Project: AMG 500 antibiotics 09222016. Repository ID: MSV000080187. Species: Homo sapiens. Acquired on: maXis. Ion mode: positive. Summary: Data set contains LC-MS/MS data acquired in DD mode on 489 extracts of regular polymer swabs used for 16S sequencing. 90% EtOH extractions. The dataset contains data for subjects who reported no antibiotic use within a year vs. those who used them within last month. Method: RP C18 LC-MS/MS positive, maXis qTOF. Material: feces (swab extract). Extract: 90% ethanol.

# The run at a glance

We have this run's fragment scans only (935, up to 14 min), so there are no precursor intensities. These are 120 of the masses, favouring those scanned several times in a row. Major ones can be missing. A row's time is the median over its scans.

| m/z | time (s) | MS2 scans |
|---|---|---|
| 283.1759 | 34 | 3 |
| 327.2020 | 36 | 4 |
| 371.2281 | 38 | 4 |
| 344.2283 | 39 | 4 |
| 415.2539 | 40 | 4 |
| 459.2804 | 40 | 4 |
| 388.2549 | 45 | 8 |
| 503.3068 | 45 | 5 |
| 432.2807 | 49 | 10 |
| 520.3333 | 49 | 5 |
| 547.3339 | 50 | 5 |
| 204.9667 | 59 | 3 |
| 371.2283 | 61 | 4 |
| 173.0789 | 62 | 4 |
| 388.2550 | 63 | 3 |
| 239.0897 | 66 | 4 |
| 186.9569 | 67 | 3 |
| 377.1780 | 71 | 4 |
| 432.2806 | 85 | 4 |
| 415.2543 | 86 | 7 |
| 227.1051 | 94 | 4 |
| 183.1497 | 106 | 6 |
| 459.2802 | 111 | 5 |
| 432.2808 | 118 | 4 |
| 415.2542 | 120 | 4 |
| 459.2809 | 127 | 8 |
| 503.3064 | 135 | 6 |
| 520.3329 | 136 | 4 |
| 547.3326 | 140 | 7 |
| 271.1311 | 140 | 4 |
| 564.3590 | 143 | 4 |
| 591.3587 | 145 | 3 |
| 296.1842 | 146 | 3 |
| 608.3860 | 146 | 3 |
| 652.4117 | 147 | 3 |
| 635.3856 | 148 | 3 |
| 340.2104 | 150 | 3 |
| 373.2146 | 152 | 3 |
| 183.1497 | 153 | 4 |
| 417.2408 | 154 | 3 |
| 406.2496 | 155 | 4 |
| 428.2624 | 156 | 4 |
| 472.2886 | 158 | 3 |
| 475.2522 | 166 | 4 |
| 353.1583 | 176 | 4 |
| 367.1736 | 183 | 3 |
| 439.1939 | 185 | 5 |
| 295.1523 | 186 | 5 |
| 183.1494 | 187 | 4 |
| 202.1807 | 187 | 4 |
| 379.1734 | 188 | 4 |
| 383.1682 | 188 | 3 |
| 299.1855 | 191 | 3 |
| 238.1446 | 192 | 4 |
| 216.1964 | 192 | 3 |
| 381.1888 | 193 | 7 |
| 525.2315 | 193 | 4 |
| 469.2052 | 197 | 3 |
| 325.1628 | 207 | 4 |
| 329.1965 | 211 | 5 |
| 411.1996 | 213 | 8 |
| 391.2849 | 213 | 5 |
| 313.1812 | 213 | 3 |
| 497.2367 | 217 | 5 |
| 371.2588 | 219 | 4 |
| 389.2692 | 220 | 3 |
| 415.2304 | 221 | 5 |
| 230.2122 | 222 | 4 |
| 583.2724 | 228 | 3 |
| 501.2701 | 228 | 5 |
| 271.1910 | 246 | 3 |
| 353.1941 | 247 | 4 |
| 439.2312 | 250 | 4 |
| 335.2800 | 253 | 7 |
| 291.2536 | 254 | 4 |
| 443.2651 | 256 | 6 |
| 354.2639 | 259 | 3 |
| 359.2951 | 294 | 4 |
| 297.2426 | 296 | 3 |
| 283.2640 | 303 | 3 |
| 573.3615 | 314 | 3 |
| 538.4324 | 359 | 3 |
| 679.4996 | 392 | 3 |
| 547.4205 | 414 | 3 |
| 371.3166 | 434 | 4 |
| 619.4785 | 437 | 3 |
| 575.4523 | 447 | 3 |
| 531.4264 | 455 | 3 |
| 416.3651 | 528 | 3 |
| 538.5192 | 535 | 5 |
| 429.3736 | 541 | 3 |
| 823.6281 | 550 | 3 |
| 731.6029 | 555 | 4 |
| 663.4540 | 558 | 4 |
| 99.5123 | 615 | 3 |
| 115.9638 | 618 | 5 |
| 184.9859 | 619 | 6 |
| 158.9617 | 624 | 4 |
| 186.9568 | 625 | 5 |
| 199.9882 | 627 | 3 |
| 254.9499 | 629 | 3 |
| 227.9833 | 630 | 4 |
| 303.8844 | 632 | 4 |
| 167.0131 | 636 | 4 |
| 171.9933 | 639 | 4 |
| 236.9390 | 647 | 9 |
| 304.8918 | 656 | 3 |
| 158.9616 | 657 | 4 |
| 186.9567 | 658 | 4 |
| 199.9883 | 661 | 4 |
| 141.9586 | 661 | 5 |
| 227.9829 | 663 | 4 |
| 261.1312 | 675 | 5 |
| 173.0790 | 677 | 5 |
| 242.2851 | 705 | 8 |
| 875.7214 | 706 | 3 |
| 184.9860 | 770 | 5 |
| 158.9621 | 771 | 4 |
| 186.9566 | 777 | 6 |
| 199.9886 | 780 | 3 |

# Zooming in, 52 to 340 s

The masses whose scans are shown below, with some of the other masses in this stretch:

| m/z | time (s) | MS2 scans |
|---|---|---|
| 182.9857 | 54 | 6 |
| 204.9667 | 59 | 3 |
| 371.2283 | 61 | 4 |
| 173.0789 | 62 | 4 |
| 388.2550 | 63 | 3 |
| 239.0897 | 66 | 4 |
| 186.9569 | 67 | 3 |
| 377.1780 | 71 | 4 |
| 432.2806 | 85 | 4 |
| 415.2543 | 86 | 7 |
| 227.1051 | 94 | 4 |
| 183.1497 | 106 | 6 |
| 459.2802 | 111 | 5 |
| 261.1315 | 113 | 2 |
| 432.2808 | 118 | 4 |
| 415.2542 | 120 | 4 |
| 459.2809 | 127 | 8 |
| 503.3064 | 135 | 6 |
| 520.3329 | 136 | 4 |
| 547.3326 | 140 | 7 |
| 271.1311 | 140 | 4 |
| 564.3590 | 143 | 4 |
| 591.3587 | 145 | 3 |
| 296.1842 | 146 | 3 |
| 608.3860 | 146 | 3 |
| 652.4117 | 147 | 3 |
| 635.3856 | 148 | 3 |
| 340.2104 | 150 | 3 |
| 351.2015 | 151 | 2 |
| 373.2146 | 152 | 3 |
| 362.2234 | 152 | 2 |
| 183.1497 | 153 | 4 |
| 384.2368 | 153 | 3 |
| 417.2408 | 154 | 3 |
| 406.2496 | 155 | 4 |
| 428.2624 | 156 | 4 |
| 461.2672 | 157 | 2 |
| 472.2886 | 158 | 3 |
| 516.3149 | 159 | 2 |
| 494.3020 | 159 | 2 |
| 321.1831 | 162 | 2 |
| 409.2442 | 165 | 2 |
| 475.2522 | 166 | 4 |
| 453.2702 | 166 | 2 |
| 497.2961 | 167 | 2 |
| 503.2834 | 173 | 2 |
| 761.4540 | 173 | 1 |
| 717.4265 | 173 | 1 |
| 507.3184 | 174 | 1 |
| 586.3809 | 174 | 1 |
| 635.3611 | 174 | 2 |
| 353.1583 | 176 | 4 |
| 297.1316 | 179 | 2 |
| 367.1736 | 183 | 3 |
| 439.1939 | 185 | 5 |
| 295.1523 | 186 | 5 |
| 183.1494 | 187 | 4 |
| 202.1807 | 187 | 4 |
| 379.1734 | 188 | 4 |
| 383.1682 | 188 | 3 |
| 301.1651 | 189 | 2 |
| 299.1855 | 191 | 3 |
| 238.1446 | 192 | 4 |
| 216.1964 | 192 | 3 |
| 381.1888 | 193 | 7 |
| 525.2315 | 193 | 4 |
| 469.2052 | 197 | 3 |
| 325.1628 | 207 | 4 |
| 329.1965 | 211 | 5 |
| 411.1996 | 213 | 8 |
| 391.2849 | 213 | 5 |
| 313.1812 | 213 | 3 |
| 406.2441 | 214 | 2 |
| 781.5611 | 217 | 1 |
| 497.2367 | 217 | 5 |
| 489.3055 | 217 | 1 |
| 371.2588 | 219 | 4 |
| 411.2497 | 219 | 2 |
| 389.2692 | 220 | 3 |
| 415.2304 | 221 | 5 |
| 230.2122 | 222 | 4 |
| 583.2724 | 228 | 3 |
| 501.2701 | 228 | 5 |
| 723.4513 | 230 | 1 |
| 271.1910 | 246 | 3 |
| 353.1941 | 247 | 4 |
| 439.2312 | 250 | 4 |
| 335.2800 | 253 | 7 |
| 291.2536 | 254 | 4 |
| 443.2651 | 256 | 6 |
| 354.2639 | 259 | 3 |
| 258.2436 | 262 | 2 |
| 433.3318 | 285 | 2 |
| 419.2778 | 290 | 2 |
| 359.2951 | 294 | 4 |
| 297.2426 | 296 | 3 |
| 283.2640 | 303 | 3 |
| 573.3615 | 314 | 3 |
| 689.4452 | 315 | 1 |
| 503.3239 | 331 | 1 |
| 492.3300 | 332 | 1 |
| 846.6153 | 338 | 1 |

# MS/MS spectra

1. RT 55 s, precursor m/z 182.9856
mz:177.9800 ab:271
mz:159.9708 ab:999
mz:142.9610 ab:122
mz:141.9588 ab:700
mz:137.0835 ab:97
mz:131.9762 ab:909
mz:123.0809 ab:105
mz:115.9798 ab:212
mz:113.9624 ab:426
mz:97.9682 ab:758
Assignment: Likely inorganic or metal-containing ion.

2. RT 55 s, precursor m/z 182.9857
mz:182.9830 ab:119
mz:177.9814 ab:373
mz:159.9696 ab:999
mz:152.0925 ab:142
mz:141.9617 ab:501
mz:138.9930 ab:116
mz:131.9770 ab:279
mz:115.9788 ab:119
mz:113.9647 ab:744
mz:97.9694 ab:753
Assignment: Likely inorganic or metal-containing ion.

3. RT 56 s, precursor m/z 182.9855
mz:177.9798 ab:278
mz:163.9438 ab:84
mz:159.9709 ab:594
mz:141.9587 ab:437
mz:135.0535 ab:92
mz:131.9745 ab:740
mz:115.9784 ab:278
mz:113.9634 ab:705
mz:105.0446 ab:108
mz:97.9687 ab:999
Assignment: Likely inorganic or metal-containing ion.

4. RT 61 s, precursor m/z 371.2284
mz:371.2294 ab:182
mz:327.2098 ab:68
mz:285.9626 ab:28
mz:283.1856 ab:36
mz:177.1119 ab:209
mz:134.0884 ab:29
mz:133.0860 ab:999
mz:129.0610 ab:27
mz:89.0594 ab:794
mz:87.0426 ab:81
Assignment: Best ion formula, uncertain: C16H35O9+. A better scan would help confirm this.
Peak assignments:
  m/z 89.0594 C4H9O2+
  m/z 133.0860 C6H13O3+
  m/z 177.1119 C8H17O4+
  m/z 371.2294 precursor

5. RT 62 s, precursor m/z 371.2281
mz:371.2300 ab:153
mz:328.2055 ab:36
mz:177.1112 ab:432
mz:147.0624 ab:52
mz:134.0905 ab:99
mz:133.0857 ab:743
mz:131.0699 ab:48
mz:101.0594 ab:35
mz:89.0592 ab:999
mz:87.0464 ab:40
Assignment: Likely Octaethylene glycol, OCCOCCOCCOCCOCCOCCOCCOCCO (C16H34O9, [M+H]+).
Chance of each structure for C16H34O9 [M+H]+:
  Octaethylene glycol, OCCOCCOCCOCCOCCOCCOCCOCCO (0.89)
  none of these (0.11)
Peak assignments:
  m/z 89.0592 C4H9O2+
  m/z 131.0699 C6H11O3+
  m/z 133.0857 C6H13O3+
  m/z 177.1112 C8H17O4+
  m/z 371.2300 precursor

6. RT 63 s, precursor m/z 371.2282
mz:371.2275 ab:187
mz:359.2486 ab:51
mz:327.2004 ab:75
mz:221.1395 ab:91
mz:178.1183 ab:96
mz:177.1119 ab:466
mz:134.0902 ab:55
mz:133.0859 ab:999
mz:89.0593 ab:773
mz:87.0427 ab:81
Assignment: Best ion formula, uncertain: C16H35O9+. A better scan would help confirm this.
Peak assignments:
  m/z 89.0593 C4H9O2+
  m/z 133.0859 C6H13O3+
  m/z 177.1119 C8H17O4+
  m/z 327.2004 C14H31O8+ (C2H4O lost)
  m/z 371.2275 precursor

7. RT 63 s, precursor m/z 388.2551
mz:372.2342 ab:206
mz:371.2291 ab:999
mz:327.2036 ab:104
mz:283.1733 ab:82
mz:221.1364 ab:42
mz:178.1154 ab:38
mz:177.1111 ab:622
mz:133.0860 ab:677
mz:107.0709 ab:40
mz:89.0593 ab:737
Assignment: Elutes with scan 5, and the two masses fit one molecule, C16H34O9, as [M+H]+ there and [M+NH4]+ here. Likely Octaethylene glycol, OCCOCCOCCOCCOCCOCCOCCOCCO (C16H34O9, [M+NH4]+). Likely class: Organooxygen compounds.
Chance of each structure for C16H34O9 [M+NH4]+:
  Octaethylene glycol, OCCOCCOCCOCCOCCOCCOCCOCCO (0.89)
  none of these (0.11)
Peak assignments:
  m/z 89.0593 C4H9O2+
  m/z 107.0709 C4H11O3+
  m/z 133.0860 C6H13O3+
  m/z 177.1111 C8H17O4+
  m/z 283.1733 C12H27O7+
  m/z 371.2291 C16H35O9+ (NH3 lost)

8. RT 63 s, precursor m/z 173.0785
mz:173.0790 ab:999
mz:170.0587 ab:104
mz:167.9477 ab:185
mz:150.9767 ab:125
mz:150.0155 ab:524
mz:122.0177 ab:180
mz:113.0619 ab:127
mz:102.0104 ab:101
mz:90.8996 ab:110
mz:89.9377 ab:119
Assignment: Composition C6H14NaO4+; not identified further. Another ion of the same compound would help confirm this. Some main peaks are unassigned, so the spectrum may be mixed.

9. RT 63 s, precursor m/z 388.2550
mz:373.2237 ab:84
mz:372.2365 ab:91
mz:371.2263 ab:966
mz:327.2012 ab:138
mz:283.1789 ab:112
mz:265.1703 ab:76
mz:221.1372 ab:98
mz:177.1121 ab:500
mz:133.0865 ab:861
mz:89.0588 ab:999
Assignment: Comes out with scan 5, and together they fit one molecule, C16H34O9, as [M+H]+ there and [M+NH4]+ here. Likely Octaethylene glycol, OCCOCCOCCOCCOCCOCCOCCOCCO (C16H34O9, [M+NH4]+).
Chance of each structure for C16H34O9 [M+NH4]+:
  Octaethylene glycol, OCCOCCOCCOCCOCCOCCOCCOCCO (0.89)
  none of these (0.11)
Peak assignments:
  m/z 89.0588 C4H9O2+
  m/z 133.0865 C6H13O3+
  m/z 177.1121 C8H17O4+
  m/z 283.1789 C15H25NO4+•
  m/z 327.2012 C14H31O8+ (C2H7NO lost)
  m/z 371.2263 C16H35O9+ (NH3 lost)

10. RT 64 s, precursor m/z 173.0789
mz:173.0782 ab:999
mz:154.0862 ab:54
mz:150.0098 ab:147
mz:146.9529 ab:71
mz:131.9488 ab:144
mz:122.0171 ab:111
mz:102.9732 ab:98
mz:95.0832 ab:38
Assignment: Best ion formula, uncertain: C6H14NaO4+. Another ion of the same compound would help confirm this.

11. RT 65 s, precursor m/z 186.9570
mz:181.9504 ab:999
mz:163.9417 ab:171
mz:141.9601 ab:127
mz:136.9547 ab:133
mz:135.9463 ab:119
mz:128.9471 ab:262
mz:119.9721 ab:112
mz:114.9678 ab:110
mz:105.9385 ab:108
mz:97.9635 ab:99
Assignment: Likely inorganic or metal-containing ion. A better scan would help confirm this.

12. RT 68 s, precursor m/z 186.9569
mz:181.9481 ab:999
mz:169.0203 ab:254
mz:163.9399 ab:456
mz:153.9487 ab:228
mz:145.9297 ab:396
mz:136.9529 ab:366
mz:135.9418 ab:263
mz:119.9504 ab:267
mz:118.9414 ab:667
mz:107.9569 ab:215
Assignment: Likely inorganic or metal-containing ion. A better scan would help confirm this.

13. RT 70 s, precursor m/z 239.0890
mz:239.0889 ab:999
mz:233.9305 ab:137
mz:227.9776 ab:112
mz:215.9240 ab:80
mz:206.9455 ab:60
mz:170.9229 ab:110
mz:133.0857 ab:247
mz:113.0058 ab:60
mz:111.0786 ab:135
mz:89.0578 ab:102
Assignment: Best ion formula, uncertain: C10H16NaO5+. Another ion of the same compound would help confirm this.

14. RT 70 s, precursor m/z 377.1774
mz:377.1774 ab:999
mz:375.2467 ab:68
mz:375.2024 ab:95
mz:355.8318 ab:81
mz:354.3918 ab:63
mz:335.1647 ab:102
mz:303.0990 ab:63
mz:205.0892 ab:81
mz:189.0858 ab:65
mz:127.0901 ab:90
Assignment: Best ion formula, uncertain: C22H22FN4O+.

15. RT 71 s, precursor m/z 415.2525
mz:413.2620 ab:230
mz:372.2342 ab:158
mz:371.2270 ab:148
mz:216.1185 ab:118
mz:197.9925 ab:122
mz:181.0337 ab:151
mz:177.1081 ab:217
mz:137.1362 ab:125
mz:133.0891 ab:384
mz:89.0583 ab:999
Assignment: Best ion formula, uncertain: C18H39O10+. Some main peaks are unassigned, so the spectrum may be mixed.

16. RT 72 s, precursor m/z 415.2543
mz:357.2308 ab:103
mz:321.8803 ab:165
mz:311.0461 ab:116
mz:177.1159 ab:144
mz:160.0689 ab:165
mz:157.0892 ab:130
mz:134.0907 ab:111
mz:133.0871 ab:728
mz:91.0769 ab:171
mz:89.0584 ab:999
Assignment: Composition C18H39O10+; not identified further. A better scan would help confirm this.

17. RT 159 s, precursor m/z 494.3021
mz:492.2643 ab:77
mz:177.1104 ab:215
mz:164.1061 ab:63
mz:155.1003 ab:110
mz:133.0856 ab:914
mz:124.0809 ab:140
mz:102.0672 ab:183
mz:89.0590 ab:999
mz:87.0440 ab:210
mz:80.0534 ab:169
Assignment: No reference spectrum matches. Formula: undetermined. Fragments with one fitting formula: 89.0590 C4H9O2+, 87.0440 C4H7O2+.

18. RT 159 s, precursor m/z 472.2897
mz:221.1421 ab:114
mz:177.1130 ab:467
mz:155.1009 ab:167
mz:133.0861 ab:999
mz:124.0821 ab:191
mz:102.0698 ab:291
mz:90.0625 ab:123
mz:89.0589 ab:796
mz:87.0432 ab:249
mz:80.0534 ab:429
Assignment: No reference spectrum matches. Formula: undetermined. Fragments with one fitting formula: 133.0861 C6H13O3+, 89.0589 C4H9O2+, 87.0432 C4H7O2+.

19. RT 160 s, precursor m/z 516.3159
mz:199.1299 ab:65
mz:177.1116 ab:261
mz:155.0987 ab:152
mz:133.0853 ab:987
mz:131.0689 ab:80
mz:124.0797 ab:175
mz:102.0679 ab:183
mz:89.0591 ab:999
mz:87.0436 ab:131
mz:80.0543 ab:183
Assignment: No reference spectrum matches. Formula: undetermined. Fragments with one fitting formula: 89.0591 C4H9O2+, 87.0436 C4H7O2+.

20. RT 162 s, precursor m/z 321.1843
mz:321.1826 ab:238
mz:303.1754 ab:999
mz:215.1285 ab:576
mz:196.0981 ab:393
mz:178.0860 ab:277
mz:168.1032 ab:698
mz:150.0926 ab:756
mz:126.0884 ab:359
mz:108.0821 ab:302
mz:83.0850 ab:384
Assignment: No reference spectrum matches. Formula: undetermined. Fragments with one fitting formula: 83.0850 C6H11+.

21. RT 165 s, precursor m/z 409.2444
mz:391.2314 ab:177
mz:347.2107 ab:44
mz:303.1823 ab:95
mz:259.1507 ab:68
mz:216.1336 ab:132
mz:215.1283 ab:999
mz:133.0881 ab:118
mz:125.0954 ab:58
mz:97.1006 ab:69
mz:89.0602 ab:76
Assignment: Ion C19H37O9+, likely [M+H]+ of C19H36O9; structure open.
Chance of each structure for C19H36O9 [M+H]+:
  O=C(O)CCCCCCCC(=O)OCCOCCOCCOCCOCCO (in silico) (0.20)
  none of these (0.80)
Peak assignments:
  m/z 89.0602 C4H9O2+
  m/z 97.1006 C7H13+
  m/z 125.0954 C8H13O+
  m/z 215.1283 C11H19O4+
  m/z 391.2314 C19H35O8+ (H2O lost)

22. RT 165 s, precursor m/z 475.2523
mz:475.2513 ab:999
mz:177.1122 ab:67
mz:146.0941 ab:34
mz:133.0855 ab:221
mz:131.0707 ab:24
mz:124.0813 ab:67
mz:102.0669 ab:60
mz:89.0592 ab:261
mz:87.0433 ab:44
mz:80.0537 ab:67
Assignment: Ion C21H40NaO10+, likely [M+Na]+ of C21H40O10; structure open. Another ion of the same compound would help confirm this.
Peak assignments:
  m/z 87.0433 C4H7O2+
  m/z 89.0592 C4H9O2+
  m/z 131.0707 C6H11O3+
  m/z 133.0855 C6H13O3+
  m/z 177.1122 C8H17O4+
  m/z 475.2513 precursor

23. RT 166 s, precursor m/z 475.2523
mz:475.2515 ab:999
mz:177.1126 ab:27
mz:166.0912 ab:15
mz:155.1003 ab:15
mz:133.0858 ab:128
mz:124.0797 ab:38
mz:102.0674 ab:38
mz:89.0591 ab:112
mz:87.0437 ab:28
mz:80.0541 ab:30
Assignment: Ion C21H40NaO10+, likely [M+Na]+ of C21H40O10; structure open. Another ion of the same compound would help confirm this.
Peak assignments:
  m/z 87.0437 C4H7O2+
  m/z 89.0591 C4H9O2+
  m/z 133.0858 C6H13O3+
  m/z 177.1126 C8H17O4+
  m/z 475.2515 precursor

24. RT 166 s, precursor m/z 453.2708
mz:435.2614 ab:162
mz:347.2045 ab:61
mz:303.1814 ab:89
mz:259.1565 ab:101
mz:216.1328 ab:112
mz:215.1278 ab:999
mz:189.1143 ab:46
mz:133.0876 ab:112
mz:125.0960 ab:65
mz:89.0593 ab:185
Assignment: Appears at about the same time as scan 22, and together they fit one molecule, C21H40O10, as [M+Na]+ there and [M+H]+ here. So this ion is probably C21H41O10+.
Chance of each structure for C21H40O10 [M+H]+:
  O=C(O)CCCCCCCC(=O)OCCOCCOCCOCCOCCOCCO (in silico) (0.20)
  none of these (0.80)
Peak assignments:
  m/z 89.0593 C4H9O2+
  m/z 125.0960 C8H13O+
  m/z 215.1278 C11H19O4+
  m/z 303.1814 C15H27O6+
  m/z 347.2045 C17H31O7+

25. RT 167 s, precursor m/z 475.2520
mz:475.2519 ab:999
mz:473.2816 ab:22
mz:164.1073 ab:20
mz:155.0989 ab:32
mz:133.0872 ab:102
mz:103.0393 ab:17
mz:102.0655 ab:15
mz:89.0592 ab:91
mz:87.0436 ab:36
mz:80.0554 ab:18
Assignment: Best ion formula, uncertain: C21H40NaO10+. Another ion of the same compound would help confirm this.

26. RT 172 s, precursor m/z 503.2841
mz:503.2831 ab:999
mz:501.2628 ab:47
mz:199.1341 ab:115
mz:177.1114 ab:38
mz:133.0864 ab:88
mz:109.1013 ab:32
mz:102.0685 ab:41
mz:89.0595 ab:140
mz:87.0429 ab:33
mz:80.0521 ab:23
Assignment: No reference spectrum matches. Formula: undetermined. Fragments with one fitting formula: 133.0864 C6H13O3+, 109.1013 C8H13+, 89.0595 C4H9O2+, 87.0429 C4H7O2+.

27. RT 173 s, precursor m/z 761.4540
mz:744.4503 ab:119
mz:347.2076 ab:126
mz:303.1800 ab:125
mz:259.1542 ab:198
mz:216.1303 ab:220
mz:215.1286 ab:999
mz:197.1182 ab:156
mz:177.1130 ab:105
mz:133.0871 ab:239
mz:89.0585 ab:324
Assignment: Ion C35H69O17+, likely [M+H]+ of C35H68O17; structure open.
Chance of each structure for C35H68O17 [M+H]+:
  O=C(O)CCCCCCCC(=O)OCCOCCOCCOCCOCCOCCOCCOCCOCCOCCOCCOCCOCCO (in silico) (0.19)
  none of these (0.81)
Peak assignments:
  m/z 89.0585 C4H9O2+
  m/z 215.1286 C11H19O4+
  m/z 259.1542 C13H23O5+
  m/z 303.1800 C15H27O6+
  m/z 347.2076 C17H31O7+

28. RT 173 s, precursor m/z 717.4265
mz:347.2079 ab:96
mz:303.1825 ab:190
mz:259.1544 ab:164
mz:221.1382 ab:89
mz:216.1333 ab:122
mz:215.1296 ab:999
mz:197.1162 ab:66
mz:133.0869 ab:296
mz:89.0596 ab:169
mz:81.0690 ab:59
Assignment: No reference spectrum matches. Formula: undetermined. Fragments with one fitting formula: 89.0596 C4H9O2+, 81.0690 C6H9+.

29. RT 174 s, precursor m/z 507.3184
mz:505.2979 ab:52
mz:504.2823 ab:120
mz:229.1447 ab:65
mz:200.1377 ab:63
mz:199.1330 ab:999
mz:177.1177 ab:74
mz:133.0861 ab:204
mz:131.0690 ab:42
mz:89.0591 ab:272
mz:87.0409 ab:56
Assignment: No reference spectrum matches. Formula: undetermined. Fragments with one fitting formula: 133.0861 C6H13O3+, 89.0591 C4H9O2+.

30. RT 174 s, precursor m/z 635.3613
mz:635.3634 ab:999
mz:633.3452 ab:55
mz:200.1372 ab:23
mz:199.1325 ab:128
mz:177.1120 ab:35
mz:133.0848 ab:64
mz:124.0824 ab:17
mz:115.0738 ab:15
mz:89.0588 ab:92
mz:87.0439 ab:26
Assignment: Ion C29H56NaO13+, likely [M+Na]+ of C29H56O13; structure open. Another ion of the same compound would help confirm this.
Peak assignments:
  m/z 87.0439 C4H7O2+
  m/z 89.0588 C4H9O2+
  m/z 133.0848 C6H13O3+
  m/z 177.1120 C8H17O4+
  m/z 199.1325 C11H19O3+
  m/z 635.3634 precursor

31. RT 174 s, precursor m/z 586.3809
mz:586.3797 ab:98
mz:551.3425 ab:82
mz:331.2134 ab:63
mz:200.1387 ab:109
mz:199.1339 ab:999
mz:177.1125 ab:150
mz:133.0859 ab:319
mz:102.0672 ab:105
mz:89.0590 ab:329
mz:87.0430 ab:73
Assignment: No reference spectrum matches. Formula: undetermined. Fragments with one fitting formula: 133.0859 C6H13O3+, 89.0590 C4H9O2+, 87.0430 C4H7O2+.

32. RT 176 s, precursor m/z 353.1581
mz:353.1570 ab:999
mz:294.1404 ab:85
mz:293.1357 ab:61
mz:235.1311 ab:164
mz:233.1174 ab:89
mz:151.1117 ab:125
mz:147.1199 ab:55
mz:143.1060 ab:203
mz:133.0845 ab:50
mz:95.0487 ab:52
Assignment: Best ion formula, uncertain: C16H26NaO7+. A better scan would help confirm this.
Peak assignments:
  m/z 95.0487 C6H7O+
  m/z 143.1060 C8H15O2+
  m/z 151.1117 C10H15O+
  m/z 233.1174 C14H17O3+
  m/z 293.1357 C14H22NaO5+ (C2H4O2 lost)
  m/z 353.1570 precursor

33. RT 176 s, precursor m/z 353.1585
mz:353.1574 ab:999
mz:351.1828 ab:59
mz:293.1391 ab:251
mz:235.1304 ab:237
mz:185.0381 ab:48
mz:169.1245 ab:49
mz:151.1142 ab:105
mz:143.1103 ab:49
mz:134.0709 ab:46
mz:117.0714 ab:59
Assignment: Best ion formula, uncertain: C16H26NaO7+. A better scan would help confirm this.

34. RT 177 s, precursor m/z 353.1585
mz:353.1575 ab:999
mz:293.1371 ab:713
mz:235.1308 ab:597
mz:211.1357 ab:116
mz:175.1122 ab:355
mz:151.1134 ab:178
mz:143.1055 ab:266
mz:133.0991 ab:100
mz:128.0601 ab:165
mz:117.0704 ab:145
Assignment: Ion C16H26NaO7+, likely [M+Na]+ of C16H26O7; structure open. A better scan would help confirm this.
Peak assignments:
  m/z 117.0704 C9H9+
  m/z 143.1055 C8H15O2+
  m/z 175.1122 C12H15O+
  m/z 235.1308 C12H20NaO3+
  m/z 353.1575 precursor

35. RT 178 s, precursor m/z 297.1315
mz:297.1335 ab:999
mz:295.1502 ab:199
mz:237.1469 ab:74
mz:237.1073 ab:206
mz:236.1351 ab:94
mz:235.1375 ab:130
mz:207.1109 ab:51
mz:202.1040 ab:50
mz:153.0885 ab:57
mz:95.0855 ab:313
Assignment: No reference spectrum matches. Formula: undetermined. Fragments with one fitting formula: 95.0855 C7H11+.

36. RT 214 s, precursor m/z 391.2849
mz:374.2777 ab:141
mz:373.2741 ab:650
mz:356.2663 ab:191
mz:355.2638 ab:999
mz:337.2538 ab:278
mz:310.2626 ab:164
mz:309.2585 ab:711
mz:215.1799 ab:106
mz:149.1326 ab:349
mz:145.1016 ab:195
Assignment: 12-Ketolithocholic acid, C24H38O4, [M+H]+, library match (level 2). SMILES CC(CCC(=O)O)C1CCC2C3CCC4CC(O)CCC4(C)C3CC(=O)C12C.
Peak assignments:
  m/z 145.1016 C11H13+
  m/z 149.1326 C11H17+
  m/z 215.1799 C16H23+
  m/z 309.2585 C23H33+
  m/z 337.2538 C24H33O+ (3 H2O lost)
  m/z 355.2638 C24H35O2+ (2 H2O lost)
  m/z 373.2741 C24H37O3+ (H2O lost)

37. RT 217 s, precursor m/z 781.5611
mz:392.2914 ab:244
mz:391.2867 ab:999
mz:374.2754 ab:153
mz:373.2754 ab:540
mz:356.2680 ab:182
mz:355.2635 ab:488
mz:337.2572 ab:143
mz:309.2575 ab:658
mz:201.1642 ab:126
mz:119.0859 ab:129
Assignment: Appears at about the same time as scan 36, and together they fit one molecule, C24H38O4, as [M+H]+ there and [2M+H]+ here. That would make the ion C48H77O8+.
Peak assignments:
  m/z 119.0859 C9H11+
  m/z 201.1642 C15H21+
  m/z 309.2575 C23H33+
  m/z 337.2572 C17H37O6+
  m/z 355.2635 C24H35O2+
  m/z 373.2754 C24H37O3+

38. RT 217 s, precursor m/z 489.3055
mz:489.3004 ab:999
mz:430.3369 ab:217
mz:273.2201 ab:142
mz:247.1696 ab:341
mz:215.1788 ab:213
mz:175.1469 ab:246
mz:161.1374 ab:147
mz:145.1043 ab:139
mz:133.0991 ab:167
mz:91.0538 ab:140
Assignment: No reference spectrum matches. Formula: undetermined. Fragments with one fitting formula: 91.0538 C7H7+.

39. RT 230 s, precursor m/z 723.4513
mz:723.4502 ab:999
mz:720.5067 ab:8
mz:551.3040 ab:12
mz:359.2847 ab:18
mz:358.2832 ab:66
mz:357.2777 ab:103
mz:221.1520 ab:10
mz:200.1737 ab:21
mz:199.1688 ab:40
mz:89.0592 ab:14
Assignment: [M+Na]+ of C34H68O14; best candidate, uncertain: CCCCCCCCCC(=O)OCCOCCOCCOCCOCCOCCOCCOCCOCCOCCOCCOCCO. Another ion of the same compound would help confirm this.
Peak assignments:
  m/z 89.0592 C4H9O2+
  m/z 199.1688 C12H23O2+
  m/z 551.3040 C24H48NaO12+
  m/z 723.4502 precursor

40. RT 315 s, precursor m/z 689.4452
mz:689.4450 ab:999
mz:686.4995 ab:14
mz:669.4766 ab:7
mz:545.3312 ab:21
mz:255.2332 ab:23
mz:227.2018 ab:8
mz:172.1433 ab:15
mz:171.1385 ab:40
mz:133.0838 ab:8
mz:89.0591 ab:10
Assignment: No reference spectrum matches. Formula: undetermined. Fragments with one fitting formula: 171.1385 C10H19O2+, 89.0591 C4H9O2+.

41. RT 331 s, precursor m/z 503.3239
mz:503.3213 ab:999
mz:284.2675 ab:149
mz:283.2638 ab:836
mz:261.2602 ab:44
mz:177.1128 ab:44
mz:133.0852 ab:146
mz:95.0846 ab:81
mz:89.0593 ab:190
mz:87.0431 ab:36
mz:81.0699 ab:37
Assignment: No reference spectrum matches. Formula: undetermined. Fragments with one fitting formula: 95.0846 C7H11+, 89.0593 C4H9O2+.

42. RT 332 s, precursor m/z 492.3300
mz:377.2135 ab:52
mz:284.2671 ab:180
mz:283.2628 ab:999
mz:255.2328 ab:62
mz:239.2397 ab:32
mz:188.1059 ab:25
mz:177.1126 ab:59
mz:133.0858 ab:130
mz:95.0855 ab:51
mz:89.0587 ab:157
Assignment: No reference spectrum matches. Formula: undetermined. Fragments with one fitting formula: 95.0855 C7H11+, 89.0587 C4H9O2+.

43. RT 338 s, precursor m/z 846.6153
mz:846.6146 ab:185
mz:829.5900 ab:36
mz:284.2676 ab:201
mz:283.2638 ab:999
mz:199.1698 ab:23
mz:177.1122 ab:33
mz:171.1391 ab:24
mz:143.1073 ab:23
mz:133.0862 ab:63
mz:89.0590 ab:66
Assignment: Likely CCCCCCCCCCCCCCCC(=O)OCCOCCOCCOCCOCCOCCOCCOCCOCCOCCOCCOCCOCCO or a close isomer (C42H84O15, [M+NH4]+). Likely class: Fatty Acyls.
Peak assignments:
  m/z 89.0590 C4H9O2+
  m/z 133.0862 C6H13O3+
  m/z 283.2638 C18H35O2+
  m/z 846.6146 precursor

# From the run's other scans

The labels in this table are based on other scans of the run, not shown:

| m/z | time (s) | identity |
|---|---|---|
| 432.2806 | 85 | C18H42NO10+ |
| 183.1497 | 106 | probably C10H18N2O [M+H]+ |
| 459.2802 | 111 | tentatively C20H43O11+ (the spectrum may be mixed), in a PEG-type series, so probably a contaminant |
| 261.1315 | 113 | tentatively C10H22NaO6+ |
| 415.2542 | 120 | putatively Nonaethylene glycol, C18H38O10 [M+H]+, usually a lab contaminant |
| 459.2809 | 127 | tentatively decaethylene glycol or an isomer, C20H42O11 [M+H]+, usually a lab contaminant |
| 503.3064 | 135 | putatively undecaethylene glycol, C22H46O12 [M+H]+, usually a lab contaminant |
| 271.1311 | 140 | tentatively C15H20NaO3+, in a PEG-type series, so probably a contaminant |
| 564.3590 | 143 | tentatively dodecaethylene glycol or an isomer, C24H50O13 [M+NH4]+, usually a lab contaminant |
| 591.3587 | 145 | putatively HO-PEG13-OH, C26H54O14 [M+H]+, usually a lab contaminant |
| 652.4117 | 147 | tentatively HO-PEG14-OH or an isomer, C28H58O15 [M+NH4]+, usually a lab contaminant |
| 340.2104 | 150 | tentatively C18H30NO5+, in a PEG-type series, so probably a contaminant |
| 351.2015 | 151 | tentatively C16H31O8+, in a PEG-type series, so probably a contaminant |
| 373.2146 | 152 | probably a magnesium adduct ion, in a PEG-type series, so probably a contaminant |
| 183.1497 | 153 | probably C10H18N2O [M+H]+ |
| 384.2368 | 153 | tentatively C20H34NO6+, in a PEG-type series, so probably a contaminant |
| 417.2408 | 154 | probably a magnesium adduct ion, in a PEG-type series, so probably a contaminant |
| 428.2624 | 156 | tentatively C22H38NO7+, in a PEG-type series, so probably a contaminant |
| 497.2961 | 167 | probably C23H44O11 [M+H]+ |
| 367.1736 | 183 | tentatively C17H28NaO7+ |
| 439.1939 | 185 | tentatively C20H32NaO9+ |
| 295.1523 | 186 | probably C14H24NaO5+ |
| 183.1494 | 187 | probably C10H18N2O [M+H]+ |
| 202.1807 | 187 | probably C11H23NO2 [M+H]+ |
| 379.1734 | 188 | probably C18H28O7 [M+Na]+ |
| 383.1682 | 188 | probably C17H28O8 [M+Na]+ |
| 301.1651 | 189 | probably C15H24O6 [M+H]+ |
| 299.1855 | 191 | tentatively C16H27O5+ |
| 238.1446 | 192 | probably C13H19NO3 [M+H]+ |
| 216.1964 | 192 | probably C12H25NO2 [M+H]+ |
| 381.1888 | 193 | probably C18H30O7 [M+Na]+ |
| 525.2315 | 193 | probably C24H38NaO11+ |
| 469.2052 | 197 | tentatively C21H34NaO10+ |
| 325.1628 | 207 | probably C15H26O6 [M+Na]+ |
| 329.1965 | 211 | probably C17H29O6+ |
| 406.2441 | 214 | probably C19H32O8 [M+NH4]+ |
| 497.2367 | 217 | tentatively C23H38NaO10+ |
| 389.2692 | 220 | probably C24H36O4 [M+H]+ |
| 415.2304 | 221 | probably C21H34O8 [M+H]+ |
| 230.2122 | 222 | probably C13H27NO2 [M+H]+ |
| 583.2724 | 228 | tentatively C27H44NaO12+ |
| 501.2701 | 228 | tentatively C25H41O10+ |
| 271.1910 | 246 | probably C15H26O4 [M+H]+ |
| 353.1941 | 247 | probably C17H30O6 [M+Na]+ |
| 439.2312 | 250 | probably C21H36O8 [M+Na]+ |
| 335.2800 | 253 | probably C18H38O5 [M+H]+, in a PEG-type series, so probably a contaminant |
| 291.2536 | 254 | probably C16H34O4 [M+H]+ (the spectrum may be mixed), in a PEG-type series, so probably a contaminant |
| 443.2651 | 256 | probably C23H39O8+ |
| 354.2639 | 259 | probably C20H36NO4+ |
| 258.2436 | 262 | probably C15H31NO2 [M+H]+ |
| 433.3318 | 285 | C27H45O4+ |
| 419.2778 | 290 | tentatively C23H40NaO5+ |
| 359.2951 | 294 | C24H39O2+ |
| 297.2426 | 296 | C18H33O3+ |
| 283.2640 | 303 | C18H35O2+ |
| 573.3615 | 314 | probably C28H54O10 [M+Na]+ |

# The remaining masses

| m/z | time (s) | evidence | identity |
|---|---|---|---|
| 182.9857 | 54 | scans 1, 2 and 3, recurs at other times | probably an inorganic or metal-containing ion (perhaps background, or a peak's tail) |
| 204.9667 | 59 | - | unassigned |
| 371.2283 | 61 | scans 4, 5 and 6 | likely Octaethylene glycol, C16H34O9 [M+H]+, usually a lab contaminant |
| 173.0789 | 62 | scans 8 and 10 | probably C6H14NaO4+ (the spectrum may be mixed) |
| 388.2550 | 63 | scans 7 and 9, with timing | probably [M+NH4]+ of the molecule that gives 371.2283 (likely Octaethylene glycol), usually a lab contaminant |
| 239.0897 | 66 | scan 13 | tentatively C10H16NaO5+ |
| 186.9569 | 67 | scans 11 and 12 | probably an inorganic or metal-containing ion |
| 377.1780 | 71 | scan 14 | tentatively C22H22FN4O+ |
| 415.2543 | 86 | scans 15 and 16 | tentatively C18H39O10+ (the spectrum may be mixed), in a PEG-type series, so probably a contaminant |
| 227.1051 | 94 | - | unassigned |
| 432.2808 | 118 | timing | probably [M+NH4]+ of the molecule that gives 415.2542 (putatively Nonaethylene glycol), usually a lab contaminant |
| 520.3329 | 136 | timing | probably [M+NH4]+ of the molecule that gives 503.3064 (putatively undecaethylene glycol), usually a lab contaminant |
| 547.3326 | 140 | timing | probably [M+H]+ of the molecule that gives 564.3590 (tentatively dodecaethylene glycol or an isomer), usually a lab contaminant |
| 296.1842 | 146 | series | likely an ethoxylated polymer, in a series with steps of C2H4O |
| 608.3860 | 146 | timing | probably [M+NH4]+ of the molecule that gives 591.3587 (putatively HO-PEG13-OH), usually a lab contaminant |
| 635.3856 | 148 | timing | probably [M+H]+ of the molecule that gives 652.4117 (tentatively HO-PEG14-OH or an isomer), usually a lab contaminant |
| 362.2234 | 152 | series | likely an ethoxylated polymer, in a series with steps of C2H4O |
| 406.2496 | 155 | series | likely an ethoxylated polymer, in a series with steps of C2H4O |
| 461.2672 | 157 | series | likely an ethoxylated polymer, in a series with steps of C2H4O |
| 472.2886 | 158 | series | likely an ethoxylated polymer, in a series with steps of C2H4O |
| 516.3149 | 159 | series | likely an ethoxylated polymer, in a series with steps of C2H4O |
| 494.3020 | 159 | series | likely an ethoxylated polymer, in a series with steps of C2H4O |
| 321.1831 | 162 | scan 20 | unassigned |
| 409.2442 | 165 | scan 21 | probably C19H36O9 [M+H]+ |
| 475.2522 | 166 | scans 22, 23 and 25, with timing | probably [M+Na]+ of the molecule that gives 453.2702 (C21H40O10) |
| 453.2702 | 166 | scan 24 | probably C21H40O10 [M+H]+ |
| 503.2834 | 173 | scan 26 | unassigned |
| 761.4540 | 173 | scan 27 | probably C35H68O17 [M+H]+ |
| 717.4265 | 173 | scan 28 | unassigned |
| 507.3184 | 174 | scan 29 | unassigned |
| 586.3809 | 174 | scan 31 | unassigned |
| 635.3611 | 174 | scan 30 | probably C29H56O13 [M+Na]+ |
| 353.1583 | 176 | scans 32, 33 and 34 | probably C16H26O7 [M+Na]+ |
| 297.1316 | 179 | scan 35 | unassigned |
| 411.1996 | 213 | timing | probably [M+Na]+ of the molecule that gives 406.2441 (C19H32O8) |
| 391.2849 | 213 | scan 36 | putatively 12-Ketolithocholic acid, C24H38O4 [M+H]+ |
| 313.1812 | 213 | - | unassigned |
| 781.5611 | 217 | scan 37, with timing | probably [2M+H]+ of the molecule that gives 391.2849 (putatively 12-Ketolithocholic acid) |
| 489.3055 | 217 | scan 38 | unassigned |
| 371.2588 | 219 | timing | probably [M+H-H2O]+ of the molecule that gives 389.2692 (C24H36O4) |
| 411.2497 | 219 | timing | probably [M+Na]+ of the molecule that gives 389.2692 (C24H36O4) |
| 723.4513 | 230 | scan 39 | tentatively CCCCCCCCCC(=O)OCCOCCOCCOCCOCCOCCOCCOCCOCCOCCOCCOCCO, C34H68O14 [M+Na]+, usually a lab contaminant |
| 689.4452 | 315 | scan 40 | unassigned |
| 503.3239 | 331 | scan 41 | unassigned |
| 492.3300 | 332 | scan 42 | unassigned |
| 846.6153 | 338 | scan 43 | likely CCCCCCCCCCCCCCCC(=O)OCCOCCOCCOCCOCCOCCOCCOCCOCCOCCOCCOCCOCCO or an isomer, C42H84O15 [M+NH4]+, usually a lab contaminant |

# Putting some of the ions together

- At 61 s, 2 masses probably come from one molecule, likely Octaethylene glycol (C16H34O9), usually a lab contaminant: 371.2283 [M+H]+ and 388.2550 [M+NH4]+.
- At 120 s, 2 masses probably come from one molecule, putatively Nonaethylene glycol (C18H38O10), usually a lab contaminant: 415.2542 [M+H]+ and 432.2808 [M+NH4]+.
- At 135 s, 2 masses probably come from one molecule, putatively undecaethylene glycol (C22H46O12), usually a lab contaminant: 503.3064 [M+H]+ and 520.3329 [M+NH4]+.
- At 143 s, 2 masses probably come from one molecule, tentatively dodecaethylene glycol or an isomer (C24H50O13), usually a lab contaminant: 564.3590 [M+NH4]+ and 547.3326 [M+H]+.
- At 145 s, 2 masses probably come from one molecule, putatively HO-PEG13-OH (C26H54O14), usually a lab contaminant: 591.3587 [M+H]+ and 608.3860 [M+NH4]+.
- At 147 s, 2 masses probably come from one molecule, tentatively HO-PEG14-OH or an isomer (C28H58O15), usually a lab contaminant: 652.4117 [M+NH4]+ and 635.3856 [M+H]+.
- At 166 s, 2 masses probably come from one molecule, C21H40O10: 453.2702 [M+H]+ and 475.2522 [M+Na]+.
- At 213 s, 2 masses probably come from one molecule, putatively 12-Ketolithocholic acid (C24H38O4): 391.2849 [M+H]+ and 781.5611 [2M+H]+.
- At 214 s, 2 masses probably come from one molecule, C19H32O8: 406.2441 [M+NH4]+ and 411.1996 [M+Na]+.
- At 220 s, 3 masses probably come from one molecule, C24H36O4: 389.2692 [M+H]+, 411.2497 [M+Na]+ and 371.2588 [M+H-H2O]+.